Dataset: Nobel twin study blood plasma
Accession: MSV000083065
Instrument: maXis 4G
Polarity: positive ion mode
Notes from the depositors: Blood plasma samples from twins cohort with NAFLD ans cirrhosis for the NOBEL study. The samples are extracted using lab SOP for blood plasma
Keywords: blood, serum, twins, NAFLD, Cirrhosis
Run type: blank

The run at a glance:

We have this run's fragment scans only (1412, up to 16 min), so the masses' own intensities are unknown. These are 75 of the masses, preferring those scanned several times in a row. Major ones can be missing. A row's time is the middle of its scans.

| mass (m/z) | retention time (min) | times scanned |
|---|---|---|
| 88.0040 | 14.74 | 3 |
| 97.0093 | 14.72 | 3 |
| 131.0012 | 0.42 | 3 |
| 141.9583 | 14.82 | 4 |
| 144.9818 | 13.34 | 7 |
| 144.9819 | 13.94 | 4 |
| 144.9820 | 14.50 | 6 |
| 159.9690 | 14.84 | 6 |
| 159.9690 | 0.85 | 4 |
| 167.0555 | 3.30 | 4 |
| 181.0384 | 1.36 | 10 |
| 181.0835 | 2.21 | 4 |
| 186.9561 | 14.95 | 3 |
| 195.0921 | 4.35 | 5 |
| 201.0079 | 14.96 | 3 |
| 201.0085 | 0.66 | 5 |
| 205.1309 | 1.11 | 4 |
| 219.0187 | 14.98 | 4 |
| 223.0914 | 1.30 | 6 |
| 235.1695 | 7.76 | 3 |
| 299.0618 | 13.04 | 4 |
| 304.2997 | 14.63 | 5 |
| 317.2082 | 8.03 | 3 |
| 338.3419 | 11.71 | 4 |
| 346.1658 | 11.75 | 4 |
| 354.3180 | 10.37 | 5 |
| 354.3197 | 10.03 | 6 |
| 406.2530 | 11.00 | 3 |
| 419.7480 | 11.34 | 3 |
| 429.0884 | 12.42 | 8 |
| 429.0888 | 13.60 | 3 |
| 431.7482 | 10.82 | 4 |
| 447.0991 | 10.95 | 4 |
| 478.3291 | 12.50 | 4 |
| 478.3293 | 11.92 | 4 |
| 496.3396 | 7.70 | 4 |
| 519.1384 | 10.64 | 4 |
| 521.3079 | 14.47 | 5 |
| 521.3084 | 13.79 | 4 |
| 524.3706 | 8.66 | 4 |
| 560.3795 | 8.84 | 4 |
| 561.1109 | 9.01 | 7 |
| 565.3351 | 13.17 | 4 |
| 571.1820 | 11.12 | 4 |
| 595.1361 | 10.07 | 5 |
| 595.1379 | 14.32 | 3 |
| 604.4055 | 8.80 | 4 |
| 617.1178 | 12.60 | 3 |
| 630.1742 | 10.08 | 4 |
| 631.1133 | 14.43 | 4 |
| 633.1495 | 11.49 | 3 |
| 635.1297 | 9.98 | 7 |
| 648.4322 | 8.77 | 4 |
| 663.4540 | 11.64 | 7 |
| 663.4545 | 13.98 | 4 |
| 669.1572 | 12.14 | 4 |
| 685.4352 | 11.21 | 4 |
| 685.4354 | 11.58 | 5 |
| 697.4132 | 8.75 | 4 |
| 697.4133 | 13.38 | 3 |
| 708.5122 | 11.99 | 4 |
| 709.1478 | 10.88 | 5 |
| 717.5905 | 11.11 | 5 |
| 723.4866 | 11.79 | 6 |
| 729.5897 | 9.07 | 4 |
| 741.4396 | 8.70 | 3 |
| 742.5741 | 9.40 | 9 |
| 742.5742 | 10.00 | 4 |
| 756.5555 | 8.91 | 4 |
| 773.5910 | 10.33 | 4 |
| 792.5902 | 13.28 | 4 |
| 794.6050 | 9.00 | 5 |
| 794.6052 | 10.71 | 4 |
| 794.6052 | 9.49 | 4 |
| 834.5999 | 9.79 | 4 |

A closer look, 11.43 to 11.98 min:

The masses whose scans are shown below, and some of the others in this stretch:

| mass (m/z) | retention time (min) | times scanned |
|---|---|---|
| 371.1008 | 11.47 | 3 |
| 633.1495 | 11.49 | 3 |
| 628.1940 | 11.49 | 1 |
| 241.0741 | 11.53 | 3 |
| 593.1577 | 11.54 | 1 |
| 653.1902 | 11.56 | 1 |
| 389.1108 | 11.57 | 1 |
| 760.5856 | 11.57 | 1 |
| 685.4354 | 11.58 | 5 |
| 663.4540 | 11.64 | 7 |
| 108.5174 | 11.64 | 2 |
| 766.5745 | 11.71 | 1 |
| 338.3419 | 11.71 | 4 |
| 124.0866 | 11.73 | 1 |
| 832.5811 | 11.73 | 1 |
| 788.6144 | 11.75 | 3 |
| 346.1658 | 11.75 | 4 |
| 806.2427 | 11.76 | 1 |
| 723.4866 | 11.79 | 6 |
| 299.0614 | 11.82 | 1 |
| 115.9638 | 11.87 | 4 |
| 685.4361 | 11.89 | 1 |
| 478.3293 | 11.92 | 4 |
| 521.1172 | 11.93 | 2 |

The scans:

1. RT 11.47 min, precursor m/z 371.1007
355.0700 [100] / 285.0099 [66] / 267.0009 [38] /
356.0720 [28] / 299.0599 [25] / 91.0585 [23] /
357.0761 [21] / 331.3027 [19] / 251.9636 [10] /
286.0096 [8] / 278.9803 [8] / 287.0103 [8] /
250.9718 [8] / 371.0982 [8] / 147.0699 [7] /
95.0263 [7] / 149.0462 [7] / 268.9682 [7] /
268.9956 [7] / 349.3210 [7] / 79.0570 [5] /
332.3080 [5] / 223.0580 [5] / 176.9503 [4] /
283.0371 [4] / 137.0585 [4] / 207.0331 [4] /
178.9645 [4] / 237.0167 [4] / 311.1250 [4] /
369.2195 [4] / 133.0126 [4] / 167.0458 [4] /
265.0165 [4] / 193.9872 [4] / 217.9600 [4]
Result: Likely siloxane background ion.

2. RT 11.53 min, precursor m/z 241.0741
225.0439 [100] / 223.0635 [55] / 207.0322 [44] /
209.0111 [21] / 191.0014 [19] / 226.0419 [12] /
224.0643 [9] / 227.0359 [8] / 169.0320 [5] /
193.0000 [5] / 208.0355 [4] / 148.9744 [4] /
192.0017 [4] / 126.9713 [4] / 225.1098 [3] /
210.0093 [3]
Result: Likely siloxane background ion.

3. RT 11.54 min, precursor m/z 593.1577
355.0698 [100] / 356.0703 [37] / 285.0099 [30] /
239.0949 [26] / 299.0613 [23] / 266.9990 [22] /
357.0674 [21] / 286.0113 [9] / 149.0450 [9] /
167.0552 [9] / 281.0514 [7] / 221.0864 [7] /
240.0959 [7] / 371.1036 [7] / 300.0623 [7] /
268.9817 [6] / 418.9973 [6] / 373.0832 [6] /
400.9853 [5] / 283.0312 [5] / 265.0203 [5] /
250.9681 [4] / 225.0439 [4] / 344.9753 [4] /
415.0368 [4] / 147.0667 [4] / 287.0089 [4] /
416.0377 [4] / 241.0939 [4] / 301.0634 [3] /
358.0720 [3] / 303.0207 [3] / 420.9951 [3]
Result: Likely siloxane background ion.

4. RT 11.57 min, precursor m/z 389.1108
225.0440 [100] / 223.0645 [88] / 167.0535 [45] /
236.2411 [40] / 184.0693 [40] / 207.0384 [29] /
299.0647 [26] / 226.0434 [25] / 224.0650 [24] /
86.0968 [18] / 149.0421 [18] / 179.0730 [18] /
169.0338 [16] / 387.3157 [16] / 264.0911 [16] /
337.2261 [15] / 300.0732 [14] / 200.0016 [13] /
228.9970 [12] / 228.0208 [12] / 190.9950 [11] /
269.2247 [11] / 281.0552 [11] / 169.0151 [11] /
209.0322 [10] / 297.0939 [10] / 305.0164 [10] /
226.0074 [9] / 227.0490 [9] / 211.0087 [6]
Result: Likely siloxane background ion.

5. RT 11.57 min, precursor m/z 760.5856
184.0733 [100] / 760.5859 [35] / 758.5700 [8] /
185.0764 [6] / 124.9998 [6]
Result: PC 34:1, C42H82NO8P, [M+H]+; phosphatidylcholine by its class-specific fragments.
Assigned peaks:
  124.9998: C2H6O4P+
  184.0733: C5H15NO4P+
  760.5859: precursor

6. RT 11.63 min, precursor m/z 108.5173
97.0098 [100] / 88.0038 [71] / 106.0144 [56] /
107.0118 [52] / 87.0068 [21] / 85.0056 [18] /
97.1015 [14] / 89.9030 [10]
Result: No confident formula. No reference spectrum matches.

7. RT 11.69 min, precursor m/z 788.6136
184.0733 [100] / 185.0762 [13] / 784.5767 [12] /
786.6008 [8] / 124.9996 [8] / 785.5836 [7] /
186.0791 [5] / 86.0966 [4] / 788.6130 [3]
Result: PC 36:1, C44H86NO8P, [M+H]+; phosphatidylcholine by its class-specific fragments. Only the total of carbons and double bonds is known.
Assigned peaks:
  124.9996: C2H6O4P+
  184.0733: C5H15NO4P+
  788.6130: precursor

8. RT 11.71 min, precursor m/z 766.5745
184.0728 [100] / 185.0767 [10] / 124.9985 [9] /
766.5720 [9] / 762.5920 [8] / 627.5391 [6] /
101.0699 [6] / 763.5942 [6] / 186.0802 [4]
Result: [M+H]+ of PC O-36:5, C44H80NO7P (rule-based lipid annotation). Sum composition; the individual chains are not resolved.
Assigned peaks:
  184.0728: C5H15NO4P+
  766.5720: precursor

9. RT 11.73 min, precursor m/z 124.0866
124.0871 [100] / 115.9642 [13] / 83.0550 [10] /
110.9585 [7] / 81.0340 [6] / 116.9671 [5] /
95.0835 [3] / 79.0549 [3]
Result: The ion is C6H10N3+. This scan alone may not settle the call.

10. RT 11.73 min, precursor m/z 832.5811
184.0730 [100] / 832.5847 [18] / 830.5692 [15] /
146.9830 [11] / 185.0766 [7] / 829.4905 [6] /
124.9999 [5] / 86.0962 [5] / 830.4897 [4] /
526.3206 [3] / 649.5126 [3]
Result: Appears at about the same time as scan 7, and together they fit one molecule, C44H86NO8P, as [M+H]+ there and [M+2Na-H]+ here. Without that clue: Likely formula C48H82NO8P ([M+H]+, ion C48H83NO8P+). Class: Glycerophospholipids.
Assigned peaks:
  86.0962: C5H12N+
  124.9999: C2H6O4P+
  184.0730: C5H15NO4P+
  832.5847: precursor

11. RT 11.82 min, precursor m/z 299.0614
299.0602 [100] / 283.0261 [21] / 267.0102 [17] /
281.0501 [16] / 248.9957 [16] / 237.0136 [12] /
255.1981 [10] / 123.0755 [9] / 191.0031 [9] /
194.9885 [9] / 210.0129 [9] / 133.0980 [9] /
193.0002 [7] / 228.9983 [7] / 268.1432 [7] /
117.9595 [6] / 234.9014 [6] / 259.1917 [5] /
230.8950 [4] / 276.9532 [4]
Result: Best ion formula, uncertain: C20H12OP+. May be an in-source fragment.

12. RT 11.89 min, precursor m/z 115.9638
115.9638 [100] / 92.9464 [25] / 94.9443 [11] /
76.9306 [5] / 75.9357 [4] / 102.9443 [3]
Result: Likely inorganic or metal-containing ion.

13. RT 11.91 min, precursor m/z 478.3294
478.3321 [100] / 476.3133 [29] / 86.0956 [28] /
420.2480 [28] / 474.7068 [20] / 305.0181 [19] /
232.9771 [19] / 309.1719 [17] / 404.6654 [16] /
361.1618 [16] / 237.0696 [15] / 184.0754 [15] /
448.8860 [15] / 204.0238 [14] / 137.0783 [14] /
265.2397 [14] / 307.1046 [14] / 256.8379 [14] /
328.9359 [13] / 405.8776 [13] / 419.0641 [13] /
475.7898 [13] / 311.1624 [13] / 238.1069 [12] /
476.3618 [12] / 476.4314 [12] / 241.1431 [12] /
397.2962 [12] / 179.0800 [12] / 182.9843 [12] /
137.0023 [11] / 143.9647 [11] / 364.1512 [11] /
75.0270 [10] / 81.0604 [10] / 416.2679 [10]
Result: Best ion formula, uncertain: C24H49NO6P+.

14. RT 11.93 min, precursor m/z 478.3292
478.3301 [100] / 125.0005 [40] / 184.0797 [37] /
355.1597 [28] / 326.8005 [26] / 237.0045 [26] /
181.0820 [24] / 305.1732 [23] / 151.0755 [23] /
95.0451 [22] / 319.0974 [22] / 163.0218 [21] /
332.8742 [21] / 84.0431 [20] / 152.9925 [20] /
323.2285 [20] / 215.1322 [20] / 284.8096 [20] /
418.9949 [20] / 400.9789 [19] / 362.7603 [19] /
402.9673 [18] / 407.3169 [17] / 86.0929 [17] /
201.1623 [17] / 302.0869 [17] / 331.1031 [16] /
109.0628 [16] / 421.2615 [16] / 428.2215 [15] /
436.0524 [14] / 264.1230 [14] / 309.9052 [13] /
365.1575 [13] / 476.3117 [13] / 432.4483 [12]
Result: Best ion formula, uncertain: C24H49NO6P+. This scan alone may not settle the call.

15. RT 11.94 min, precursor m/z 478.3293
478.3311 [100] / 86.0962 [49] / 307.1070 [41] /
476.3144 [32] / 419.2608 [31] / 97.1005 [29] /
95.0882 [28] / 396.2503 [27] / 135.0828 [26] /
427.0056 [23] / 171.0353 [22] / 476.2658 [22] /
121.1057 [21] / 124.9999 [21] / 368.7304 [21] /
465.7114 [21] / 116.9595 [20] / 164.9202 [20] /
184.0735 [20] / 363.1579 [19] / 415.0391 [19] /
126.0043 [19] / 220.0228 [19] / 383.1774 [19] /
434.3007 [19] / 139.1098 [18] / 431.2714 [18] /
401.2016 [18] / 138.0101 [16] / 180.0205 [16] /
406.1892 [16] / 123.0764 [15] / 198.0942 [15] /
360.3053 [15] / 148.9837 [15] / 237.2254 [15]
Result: Best ion formula, uncertain: C24H49NO6P+.

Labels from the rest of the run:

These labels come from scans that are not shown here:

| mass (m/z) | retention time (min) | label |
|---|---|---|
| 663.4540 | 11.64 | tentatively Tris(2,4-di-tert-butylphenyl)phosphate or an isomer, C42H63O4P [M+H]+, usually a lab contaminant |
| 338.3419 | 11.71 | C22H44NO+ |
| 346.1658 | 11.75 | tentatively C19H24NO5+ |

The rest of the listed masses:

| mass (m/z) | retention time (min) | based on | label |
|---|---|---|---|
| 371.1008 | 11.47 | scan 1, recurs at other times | probably a siloxane background ion (perhaps background, or a peak's tail) |
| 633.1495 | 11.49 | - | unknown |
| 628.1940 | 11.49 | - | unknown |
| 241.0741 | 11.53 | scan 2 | probably a siloxane background ion |
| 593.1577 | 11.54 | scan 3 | probably a siloxane background ion |
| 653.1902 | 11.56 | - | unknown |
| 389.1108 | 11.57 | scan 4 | probably a siloxane background ion |
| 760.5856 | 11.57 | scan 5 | PC 34:1, C42H82NO8P [M+H]+ |
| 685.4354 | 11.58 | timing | probably [M+Na]+ of the molecule that gives 663.4540 (tentatively Tris(2,4-di-tert-butylphenyl)phosphate or an isomer), usually a lab contaminant |
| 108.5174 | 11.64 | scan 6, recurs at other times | unknown (perhaps background, or a peak's tail) |
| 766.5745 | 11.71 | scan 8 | PC O-36:5, C44H80NO7P [M+H]+ |
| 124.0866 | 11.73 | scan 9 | probably C6H10N3+ |
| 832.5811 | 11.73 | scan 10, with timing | probably C48H82NO8P [M+H]+, though it may just be [M+2Na-H]+ of the molecule that gives 788.6144 (PC 36:1) |
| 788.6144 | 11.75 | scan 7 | PC 36:1, C44H86NO8P [M+H]+ |
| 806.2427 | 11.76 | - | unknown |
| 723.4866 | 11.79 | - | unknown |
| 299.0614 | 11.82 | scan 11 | tentatively C20H12OP+ |
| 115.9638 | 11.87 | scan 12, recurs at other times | probably an inorganic or metal-containing ion (perhaps background, or a peak's tail) |
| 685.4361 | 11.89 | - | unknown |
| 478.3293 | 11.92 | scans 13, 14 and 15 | tentatively C24H49NO6P+ |
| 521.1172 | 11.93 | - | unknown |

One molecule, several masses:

- At 11.64 min, 2 masses probably come from one molecule, tentatively Tris(2,4-di-tert-butylphenyl)phosphate or an isomer (C42H63O4P), usually a lab contaminant: 663.4540 [M+H]+ and 685.4354 [M+Na]+.